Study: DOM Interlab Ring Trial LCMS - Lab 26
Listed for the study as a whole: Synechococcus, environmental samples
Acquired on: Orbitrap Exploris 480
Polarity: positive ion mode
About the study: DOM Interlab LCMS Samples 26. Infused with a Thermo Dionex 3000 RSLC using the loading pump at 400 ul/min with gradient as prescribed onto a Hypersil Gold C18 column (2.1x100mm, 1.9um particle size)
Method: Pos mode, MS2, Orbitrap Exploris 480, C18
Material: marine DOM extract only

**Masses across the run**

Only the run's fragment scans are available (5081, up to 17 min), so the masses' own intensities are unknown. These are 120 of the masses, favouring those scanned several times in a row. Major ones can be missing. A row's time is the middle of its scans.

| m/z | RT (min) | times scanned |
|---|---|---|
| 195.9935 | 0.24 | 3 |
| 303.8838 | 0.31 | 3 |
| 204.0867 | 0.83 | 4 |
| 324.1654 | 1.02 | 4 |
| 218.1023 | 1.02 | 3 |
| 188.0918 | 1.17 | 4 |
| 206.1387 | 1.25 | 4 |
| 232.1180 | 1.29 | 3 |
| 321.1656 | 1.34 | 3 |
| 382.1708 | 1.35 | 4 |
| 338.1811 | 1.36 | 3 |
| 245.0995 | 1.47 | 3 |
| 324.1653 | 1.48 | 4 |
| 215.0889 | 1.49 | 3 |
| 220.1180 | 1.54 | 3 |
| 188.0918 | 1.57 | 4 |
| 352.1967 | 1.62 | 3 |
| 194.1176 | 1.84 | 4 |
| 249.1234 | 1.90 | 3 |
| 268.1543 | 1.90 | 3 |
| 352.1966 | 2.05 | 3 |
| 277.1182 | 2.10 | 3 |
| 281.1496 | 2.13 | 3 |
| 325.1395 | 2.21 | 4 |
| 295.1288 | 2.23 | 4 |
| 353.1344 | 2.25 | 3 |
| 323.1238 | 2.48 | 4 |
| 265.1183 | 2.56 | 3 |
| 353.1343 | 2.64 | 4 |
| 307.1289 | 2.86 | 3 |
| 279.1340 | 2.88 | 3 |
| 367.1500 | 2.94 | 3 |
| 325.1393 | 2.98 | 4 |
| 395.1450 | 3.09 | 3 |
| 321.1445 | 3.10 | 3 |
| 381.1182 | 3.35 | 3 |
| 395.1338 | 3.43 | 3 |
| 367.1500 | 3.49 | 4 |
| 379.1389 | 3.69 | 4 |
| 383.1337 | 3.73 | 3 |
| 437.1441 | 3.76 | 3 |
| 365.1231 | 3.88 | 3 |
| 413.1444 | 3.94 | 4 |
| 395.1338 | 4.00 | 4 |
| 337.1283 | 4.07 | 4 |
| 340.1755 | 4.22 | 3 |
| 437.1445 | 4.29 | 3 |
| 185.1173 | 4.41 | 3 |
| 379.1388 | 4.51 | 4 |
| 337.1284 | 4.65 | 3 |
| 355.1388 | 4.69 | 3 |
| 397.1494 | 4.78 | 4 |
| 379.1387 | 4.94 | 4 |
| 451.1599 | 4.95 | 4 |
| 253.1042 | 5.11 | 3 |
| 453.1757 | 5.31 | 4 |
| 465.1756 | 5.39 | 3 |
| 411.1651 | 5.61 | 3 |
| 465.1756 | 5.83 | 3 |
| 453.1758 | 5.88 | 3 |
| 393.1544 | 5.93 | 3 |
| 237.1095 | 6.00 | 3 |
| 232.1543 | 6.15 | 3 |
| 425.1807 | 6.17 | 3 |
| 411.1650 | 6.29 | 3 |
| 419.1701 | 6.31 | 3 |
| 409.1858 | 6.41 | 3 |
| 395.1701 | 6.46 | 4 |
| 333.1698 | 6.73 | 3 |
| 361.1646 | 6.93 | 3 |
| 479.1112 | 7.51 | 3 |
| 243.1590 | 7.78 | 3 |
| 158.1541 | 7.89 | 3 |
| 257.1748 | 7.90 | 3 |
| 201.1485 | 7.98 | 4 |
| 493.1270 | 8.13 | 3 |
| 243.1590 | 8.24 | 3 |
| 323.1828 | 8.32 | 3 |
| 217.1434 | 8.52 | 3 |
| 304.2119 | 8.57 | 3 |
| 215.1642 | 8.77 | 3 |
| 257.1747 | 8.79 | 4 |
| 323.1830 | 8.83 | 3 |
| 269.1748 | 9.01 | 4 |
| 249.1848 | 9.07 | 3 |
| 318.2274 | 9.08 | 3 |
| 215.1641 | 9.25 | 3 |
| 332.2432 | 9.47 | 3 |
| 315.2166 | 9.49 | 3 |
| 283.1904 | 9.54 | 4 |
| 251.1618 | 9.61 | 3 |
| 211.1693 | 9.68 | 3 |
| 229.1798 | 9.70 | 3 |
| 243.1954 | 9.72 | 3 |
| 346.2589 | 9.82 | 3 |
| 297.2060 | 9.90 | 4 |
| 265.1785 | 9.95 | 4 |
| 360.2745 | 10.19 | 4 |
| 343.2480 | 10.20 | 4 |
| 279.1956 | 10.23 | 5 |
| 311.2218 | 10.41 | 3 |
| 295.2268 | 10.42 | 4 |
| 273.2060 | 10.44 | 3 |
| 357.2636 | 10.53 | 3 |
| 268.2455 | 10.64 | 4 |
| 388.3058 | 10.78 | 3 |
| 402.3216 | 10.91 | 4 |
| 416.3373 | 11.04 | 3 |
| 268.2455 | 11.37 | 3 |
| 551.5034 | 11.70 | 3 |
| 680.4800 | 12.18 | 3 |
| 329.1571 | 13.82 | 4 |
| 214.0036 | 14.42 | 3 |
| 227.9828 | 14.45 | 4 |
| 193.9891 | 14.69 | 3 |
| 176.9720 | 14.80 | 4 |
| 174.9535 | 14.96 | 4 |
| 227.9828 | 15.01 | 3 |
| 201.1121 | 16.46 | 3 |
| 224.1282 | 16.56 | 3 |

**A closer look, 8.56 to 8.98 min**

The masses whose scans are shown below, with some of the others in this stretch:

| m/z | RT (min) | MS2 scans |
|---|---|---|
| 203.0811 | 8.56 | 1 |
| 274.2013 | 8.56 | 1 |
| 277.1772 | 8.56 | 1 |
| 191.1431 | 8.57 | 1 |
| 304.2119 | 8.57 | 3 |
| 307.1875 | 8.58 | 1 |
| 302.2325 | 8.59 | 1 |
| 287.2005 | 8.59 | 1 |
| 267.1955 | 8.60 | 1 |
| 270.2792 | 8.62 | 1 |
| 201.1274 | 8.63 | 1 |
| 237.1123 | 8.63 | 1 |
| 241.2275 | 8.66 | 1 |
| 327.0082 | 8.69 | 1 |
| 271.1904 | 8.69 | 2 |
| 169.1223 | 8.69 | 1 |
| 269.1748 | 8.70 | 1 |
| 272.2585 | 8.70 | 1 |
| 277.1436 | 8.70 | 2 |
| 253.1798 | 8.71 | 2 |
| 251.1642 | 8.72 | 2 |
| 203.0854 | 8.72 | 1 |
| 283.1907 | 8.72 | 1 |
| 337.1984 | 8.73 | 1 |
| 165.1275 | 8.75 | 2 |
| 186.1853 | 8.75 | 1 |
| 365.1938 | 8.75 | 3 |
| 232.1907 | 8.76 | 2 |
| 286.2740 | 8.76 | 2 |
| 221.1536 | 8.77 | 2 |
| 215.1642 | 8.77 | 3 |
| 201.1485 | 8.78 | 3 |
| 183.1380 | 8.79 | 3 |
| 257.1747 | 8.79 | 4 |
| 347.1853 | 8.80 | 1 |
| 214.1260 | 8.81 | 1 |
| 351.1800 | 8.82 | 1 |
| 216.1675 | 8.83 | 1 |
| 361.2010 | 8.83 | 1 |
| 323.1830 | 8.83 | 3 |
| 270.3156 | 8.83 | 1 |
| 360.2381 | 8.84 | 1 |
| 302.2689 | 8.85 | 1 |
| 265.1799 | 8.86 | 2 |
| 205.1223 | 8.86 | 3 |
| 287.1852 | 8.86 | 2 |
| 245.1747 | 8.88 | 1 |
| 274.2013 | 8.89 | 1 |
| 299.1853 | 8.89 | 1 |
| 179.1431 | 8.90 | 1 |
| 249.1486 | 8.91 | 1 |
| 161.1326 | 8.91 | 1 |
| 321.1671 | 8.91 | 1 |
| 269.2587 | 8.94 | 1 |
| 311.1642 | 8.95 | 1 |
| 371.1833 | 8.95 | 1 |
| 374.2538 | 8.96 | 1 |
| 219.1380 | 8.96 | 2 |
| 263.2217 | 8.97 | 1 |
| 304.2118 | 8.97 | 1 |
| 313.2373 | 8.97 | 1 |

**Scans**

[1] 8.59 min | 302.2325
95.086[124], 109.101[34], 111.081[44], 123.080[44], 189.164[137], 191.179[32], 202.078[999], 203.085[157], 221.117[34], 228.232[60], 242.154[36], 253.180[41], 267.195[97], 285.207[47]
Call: Ion C16H32NO4+, likely [M+NH4]+ of C16H28O4; structure open. Much of the strong signal is not assigned to this ion.

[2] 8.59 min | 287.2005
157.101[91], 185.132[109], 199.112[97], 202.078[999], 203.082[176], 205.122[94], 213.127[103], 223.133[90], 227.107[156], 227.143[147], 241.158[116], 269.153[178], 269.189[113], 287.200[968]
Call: Tentative composition C19H27O2+.

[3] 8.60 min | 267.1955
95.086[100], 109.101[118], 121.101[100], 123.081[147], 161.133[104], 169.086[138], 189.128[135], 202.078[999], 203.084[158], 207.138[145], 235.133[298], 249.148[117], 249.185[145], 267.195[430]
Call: Appears at about the same time as scan 1, and the two masses fit one molecule, C16H28O4, as [M+NH4]+ there and [M+H-H2O]+ here. So this ion is probably C16H27O3+.

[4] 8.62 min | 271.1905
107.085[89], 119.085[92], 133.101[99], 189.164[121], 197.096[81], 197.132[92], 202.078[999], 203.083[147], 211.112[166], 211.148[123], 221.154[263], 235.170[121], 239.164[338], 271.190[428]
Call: Ion C15H27O4+, likely [M+H]+ of C15H26O4; structure open.

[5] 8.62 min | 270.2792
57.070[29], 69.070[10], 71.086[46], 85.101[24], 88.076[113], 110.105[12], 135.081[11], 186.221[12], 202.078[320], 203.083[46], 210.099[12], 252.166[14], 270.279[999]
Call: Ion C17H36NO+, likely [M+H]+ of C17H35NO; structure open.

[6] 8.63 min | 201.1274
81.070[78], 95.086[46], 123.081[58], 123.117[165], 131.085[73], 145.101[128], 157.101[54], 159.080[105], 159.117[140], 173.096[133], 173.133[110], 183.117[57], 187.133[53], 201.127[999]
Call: Ion formula C14H17O+; adduct and structure open. Confidence 1.00.
Peak formulas, by exact mass:
81.070 = C6H9+
95.086 = C7H11+
131.085 = C10H11+
145.101 = C11H13+
157.101 = C12H13+
159.080 = C11H11O+
159.117 = C12H15+
173.096 = C12H13O+
173.133 = C13H17+
183.117 = C14H15+
201.127 = precursor

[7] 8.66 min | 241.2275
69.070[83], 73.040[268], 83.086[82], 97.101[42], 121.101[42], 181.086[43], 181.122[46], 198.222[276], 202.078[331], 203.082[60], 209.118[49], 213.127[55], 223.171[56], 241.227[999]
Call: Tentative composition C14H29N2O+. Confidence 0.69.
Peak formulas, by exact mass:
69.070 = C5H9+
73.040 = C2H5N2O+
83.086 = C6H11+
97.101 = C7H13+
121.101 = C9H13+
198.222 = C13H28N+
241.227 = precursor

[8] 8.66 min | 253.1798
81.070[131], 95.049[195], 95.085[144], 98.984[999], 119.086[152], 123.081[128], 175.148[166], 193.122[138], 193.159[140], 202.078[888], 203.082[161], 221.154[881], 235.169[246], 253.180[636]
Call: Ion formula C15H25O3+; adduct and structure open. Confidence 1.00.
Peak formulas, by exact mass:
81.070 = C6H9+
95.049 = C6H7O+
95.085 = C7H11+
119.086 = C9H11+
175.148 = C13H19+
193.122 = C12H17O2+
193.159 = C13H21O+
221.154 = C14H21O2+
235.169 = C15H23O2+
253.180 = precursor

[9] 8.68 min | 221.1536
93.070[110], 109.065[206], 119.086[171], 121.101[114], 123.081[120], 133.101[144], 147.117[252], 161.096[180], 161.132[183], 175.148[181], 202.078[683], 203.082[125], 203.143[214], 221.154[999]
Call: Ion formula C14H21O2+; adduct and structure open. Confidence 1.00.
Peak formulas, by exact mass:
93.070 = C7H9+
109.065 = C7H9O+
119.086 = C9H11+
121.101 = C9H13+
133.101 = C10H13+
147.117 = C11H15+
161.096 = C11H13O+
161.132 = C12H17+
175.148 = C13H19+
203.143 = C14H19O+
221.154 = precursor

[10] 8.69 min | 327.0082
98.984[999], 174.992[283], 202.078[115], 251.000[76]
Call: Tentative composition C9H19Cl3O4P+. Confidence 0.80.
Possible structures for C9H18Cl3O4P [M+H]+ (probability):
Tris(2-chloropropyl) phosphate, CC(Cl)COP(=O)(OCC(C)Cl)OCC(C)Cl 0.38
Tris(1-chloro-2-propyl)phosphate, CC(CCl)OP(=O)(OC(C)CCl)OC(C)CCl 0.17
bis(1-chloropropan-2-yl) 2-chloropropyl phosphate, CC(Cl)COP(=O)(OC(C)CCl)OC(C)CCl 0.06
1-chloropropan-2-yl bis(2-chloropropyl) phosphate, CC(Cl)COP(=O)(OCC(C)Cl)OC(C)CCl 0.04
Tris(3-chloropropyl) phosphate, O=P(OCCCCl)(OCCCCl)OCCCCl 0.04
something else 0.31

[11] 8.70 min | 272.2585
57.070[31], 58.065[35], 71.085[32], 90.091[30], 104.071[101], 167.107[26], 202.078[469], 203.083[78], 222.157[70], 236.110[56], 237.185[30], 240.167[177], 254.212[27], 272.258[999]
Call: Tentative composition C16H34NO2+. This spectrum alone may not be enough to confirm it.

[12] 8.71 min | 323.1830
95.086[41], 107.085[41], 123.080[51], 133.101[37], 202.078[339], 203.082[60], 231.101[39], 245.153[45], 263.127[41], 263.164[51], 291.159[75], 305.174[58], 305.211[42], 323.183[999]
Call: Ion formula C16H28NaO5+; adduct and structure open. This ion alone may not settle the call.

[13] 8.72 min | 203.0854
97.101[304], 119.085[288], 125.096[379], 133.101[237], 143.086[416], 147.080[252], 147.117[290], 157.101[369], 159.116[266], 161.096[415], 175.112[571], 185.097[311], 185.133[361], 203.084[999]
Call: Fragments with one fitting formula: 125.096 C8H13O+, 97.101 C7H13+. No confident formula. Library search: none.

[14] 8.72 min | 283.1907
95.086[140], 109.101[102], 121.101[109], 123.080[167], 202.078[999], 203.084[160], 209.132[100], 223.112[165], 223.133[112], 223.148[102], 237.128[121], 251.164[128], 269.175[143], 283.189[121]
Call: Tentative composition C16H27O4+. This ion alone may not settle the call.

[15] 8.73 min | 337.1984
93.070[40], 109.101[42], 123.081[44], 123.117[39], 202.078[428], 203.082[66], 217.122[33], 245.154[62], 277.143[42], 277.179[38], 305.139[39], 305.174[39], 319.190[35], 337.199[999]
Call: Fragments with one fitting formula: 123.117 C9H15+, 109.101 C8H13+, 93.070 C7H9+. No confident formula. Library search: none.

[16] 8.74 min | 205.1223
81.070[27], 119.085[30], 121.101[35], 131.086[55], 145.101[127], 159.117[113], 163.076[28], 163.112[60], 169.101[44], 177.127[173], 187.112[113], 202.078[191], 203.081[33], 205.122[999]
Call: Ion formula C13H17O2+; adduct and structure open. Confidence 1.00.
Peak formulas, by exact mass:
81.070 = C6H9+
119.085 = C9H11+
121.101 = C9H13+
131.086 = C10H11+
145.101 = C11H13+
159.117 = C12H15+
163.076 = C10H11O2+
163.112 = C11H15O+
169.101 = C13H13+
177.127 = C12H17O+
187.112 = C13H15O+
205.122 = precursor

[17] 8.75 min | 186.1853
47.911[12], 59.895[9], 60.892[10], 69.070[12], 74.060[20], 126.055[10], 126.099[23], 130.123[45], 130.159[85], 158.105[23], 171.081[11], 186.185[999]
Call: Ion C11H24NO+, likely [M+H]+ of C11H23NO; structure open. A better scan would help confirm this. Confidence 0.83.
Possible structures for C11H23NO [M+H]+ (probability):
N,N-dibutylpropanamide, CCCCN(CCCC)C(=O)CC 0.14
something else 0.86
Peak formulas, by exact mass:
69.070 = C5H9+
74.060 = C3H8NO+
130.123 = C7H16NO+
130.159 = C8H20N+
186.185 = precursor

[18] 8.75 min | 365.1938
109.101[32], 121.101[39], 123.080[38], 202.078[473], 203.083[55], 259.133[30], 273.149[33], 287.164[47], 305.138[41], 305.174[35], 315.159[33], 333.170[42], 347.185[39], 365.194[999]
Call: Fragments with one fitting formula: 121.101 C9H13+, 109.101 C8H13+. Tentative formulas, best first: C24H29OS+ 0.11. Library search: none.

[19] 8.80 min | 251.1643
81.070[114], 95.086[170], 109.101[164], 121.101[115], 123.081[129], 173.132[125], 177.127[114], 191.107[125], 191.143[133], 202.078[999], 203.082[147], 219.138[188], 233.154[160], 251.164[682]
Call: Ion C15H23O3+, likely [M+H]+ of C15H22O3; structure open. Confidence 0.93.
Peak formulas, by exact mass:
81.070 = C6H9+
95.086 = C7H11+
109.101 = C8H13+
121.101 = C9H13+
173.132 = C13H17+
177.127 = C12H17O+
191.107 = C12H15O2+
191.143 = C13H19O+
219.138 = C14H19O2+
233.154 = C15H21O2+
251.164 = precursor

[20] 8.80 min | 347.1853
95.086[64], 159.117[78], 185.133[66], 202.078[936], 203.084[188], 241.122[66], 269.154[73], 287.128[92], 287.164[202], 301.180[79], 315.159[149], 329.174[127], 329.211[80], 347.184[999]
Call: Ion C20H27O5+, likely [M+H]+ of C20H26O5; structure open.

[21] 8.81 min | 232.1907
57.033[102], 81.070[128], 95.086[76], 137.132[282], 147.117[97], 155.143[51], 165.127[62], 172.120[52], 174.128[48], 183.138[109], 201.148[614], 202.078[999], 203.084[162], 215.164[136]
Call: Ion C12H26NO3+, likely [M+NH4]+ of C12H22O3; structure open. Confidence 0.88.
Peak formulas, by exact mass:
57.033 = C3H5O+
81.070 = C6H9+
95.086 = C7H11+
137.132 = C10H17+
147.117 = C11H15+
155.143 = C10H19O+
165.127 = C11H17O+
183.138 = C11H19O2+
201.148 = C11H21O3+
215.164 = C12H23O3+

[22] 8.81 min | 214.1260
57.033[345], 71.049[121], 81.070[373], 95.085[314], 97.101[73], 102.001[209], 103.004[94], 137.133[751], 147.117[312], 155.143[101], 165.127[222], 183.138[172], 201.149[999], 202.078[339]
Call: Ion C11H20NOS+, likely [M+H]+ of C11H19NOS; structure open. Confidence 0.77.
Peak formulas, by exact mass:
57.033 = C3H5O+
71.049 = C4H7O+
81.070 = C6H9+
95.085 = C7H11+
97.101 = C7H13+
102.001 = C3H4NOS+
137.133 = C10H17+
147.117 = C11H15+
155.143 = C10H19O+
165.127 = C11H17O+

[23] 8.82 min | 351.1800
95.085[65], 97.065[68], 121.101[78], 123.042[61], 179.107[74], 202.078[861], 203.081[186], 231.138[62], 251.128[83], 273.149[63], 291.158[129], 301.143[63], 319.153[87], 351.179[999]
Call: Tentative composition C19H27O6+. This ion alone may not settle the call. Confidence 0.76.
Peak formulas, by exact mass:
95.085 = C7H11+
97.065 = C6H9O+
121.101 = C9H13+
179.107 = C11H15O2+
231.138 = C15H19O2+
251.128 = C14H19O4+
273.149 = C17H21O3+
301.143 = C18H21O4+
319.153 = C18H23O5+
351.179 = precursor

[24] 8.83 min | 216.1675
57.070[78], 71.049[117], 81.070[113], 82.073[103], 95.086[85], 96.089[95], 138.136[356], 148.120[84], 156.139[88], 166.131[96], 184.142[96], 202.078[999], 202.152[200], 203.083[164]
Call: Ion formula C12H23O3+; adduct and structure open. What was isolated is the M+1 isotope of that ion.

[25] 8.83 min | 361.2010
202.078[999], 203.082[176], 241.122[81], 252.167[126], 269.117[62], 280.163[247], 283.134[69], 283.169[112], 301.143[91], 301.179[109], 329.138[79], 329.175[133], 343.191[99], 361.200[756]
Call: Tentative composition C21H29O5+.

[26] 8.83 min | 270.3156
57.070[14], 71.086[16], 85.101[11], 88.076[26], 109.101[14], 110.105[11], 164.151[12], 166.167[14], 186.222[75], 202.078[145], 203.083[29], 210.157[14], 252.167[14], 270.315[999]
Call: Tentative composition C18H40N+.

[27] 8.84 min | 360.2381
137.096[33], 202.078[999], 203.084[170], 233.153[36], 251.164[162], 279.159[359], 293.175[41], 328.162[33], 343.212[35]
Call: Ion formula C18H34NO6+; adduct and structure open. A better scan would help confirm this. Much of the strong signal is not assigned to this ion.

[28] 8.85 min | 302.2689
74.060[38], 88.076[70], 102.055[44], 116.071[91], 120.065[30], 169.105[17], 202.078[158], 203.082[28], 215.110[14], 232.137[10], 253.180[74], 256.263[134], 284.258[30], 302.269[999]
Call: Ion C17H36NO3+, likely [M+H]+ of C17H35NO3; structure open. Confidence 0.99.
Peak formulas, by exact mass:
74.060 = C3H8NO+
88.076 = C4H10NO+
102.055 = C4H8NO2+
116.071 = C5H10NO2+
120.065 = C4H10NO3+
256.263 = C16H34NO+
284.258 = C17H34NO2+
302.269 = precursor

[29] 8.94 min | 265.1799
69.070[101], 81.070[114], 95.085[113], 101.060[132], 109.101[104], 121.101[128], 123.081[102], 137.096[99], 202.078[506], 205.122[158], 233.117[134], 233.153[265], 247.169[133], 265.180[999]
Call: Ion formula C16H25O3+; adduct and structure open. Confidence 1.00.
Peak formulas, by exact mass:
69.070 = C5H9+
81.070 = C6H9+
95.085 = C7H11+
101.060 = C5H9O2+
109.101 = C8H13+
121.101 = C9H13+
137.096 = C9H13O+
205.122 = C13H17O2+
233.153 = C15H21O2+
247.169 = C16H23O2+
265.180 = precursor

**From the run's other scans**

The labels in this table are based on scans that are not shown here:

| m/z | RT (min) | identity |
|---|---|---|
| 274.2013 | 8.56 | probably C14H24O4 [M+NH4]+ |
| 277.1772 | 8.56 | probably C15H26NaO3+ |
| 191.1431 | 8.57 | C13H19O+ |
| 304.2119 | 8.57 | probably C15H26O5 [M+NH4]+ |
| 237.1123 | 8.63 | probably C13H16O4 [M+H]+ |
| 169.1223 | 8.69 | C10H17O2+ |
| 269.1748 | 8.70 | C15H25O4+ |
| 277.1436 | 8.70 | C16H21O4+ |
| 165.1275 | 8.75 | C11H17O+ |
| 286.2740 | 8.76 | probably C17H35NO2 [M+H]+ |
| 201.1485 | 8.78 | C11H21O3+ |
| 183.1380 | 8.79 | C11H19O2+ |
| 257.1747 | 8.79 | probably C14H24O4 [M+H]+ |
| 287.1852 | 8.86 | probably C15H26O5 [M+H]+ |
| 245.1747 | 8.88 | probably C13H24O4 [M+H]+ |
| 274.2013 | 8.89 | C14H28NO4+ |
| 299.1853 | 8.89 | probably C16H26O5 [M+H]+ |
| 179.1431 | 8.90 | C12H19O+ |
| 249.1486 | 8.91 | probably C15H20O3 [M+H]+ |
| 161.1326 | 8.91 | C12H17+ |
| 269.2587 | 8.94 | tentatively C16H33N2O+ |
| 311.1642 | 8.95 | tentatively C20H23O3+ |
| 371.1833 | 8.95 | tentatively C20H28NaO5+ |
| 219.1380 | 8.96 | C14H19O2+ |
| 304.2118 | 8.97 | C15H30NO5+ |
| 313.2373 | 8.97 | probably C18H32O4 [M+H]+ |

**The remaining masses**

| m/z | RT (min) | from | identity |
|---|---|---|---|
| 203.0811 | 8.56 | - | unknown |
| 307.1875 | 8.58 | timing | probably [M+Na]+ of the molecule that gives 302.2325 (C16H28O4) |
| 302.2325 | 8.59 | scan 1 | probably C16H28O4 [M+NH4]+ (the spectrum may be mixed) |
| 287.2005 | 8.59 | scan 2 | tentatively C19H27O2+ |
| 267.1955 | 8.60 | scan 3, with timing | probably [M+H-H2O]+ of the molecule that gives 302.2325 (C16H28O4) |
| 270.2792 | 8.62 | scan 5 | probably C17H35NO [M+H]+ |
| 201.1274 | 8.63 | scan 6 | C14H17O+ |
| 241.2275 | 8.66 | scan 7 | tentatively C14H29N2O+ |
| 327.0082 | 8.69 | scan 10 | tentatively C9H19Cl3O4P+ |
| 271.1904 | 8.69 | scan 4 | probably C15H26O4 [M+H]+ |
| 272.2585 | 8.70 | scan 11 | tentatively C16H34NO2+ |
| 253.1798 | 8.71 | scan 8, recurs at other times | C15H25O3+ (perhaps background, or a peak's tail) |
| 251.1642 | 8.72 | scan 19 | probably C15H22O3 [M+H]+ |
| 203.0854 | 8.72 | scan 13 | unknown |
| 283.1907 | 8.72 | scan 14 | tentatively C16H27O4+ |
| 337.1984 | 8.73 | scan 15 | unknown |
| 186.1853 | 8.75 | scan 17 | probably C11H23NO [M+H]+ |
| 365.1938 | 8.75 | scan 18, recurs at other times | unknown (perhaps background, or a peak's tail) |
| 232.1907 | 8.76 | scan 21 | probably C12H22O3 [M+NH4]+ |
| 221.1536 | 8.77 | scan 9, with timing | probably [M+H-2H2O]+ of the molecule that gives 257.1747 (C14H24O4) |
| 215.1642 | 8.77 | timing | probably [M+H]+ of the molecule that gives 232.1907 (C12H22O3) |
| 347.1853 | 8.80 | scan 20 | probably C20H26O5 [M+H]+ |
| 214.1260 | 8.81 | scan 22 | probably C11H19NOS [M+H]+ |
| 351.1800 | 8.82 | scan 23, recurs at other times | tentatively C19H27O6+ (perhaps background, or a peak's tail) |
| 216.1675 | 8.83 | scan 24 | perhaps an isotope peak of C12H23O3+ |
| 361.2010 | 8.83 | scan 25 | tentatively C21H29O5+ |
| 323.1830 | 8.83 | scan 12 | probably C16H28NaO5+ |
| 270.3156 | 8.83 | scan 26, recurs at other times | tentatively C18H40N+ (perhaps background, or a peak's tail) |
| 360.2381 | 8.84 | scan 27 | probably C18H34NO6+ (the spectrum may be mixed) |
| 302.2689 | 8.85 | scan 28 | probably C17H35NO3 [M+H]+ |
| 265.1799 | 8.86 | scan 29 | C16H25O3+ |
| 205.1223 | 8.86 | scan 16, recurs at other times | C13H17O2+ (perhaps background, or a peak's tail) |
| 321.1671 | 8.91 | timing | probably [M+Na]+ of the molecule that gives 299.1853 (C16H26O5) |
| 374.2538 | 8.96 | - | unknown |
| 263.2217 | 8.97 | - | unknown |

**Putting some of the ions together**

- At 8.59 min, 3 masses probably come from one molecule, C16H28O4: 302.2325 [M+NH4]+, 307.1875 [M+Na]+ and 267.1955 [M+H-H2O]+.
- At 8.76 min, 2 masses probably come from one molecule, C12H22O3: 232.1907 [M+NH4]+ and 215.1642 [M+H]+.
- At 8.79 min, 2 masses probably come from one molecule, C14H24O4: 257.1747 [M+H]+ and 221.1536 [M+H-2H2O]+.
- At 8.89 min, 2 masses probably come from one molecule, C16H26O5: 299.1853 [M+H]+ and 321.1671 [M+Na]+.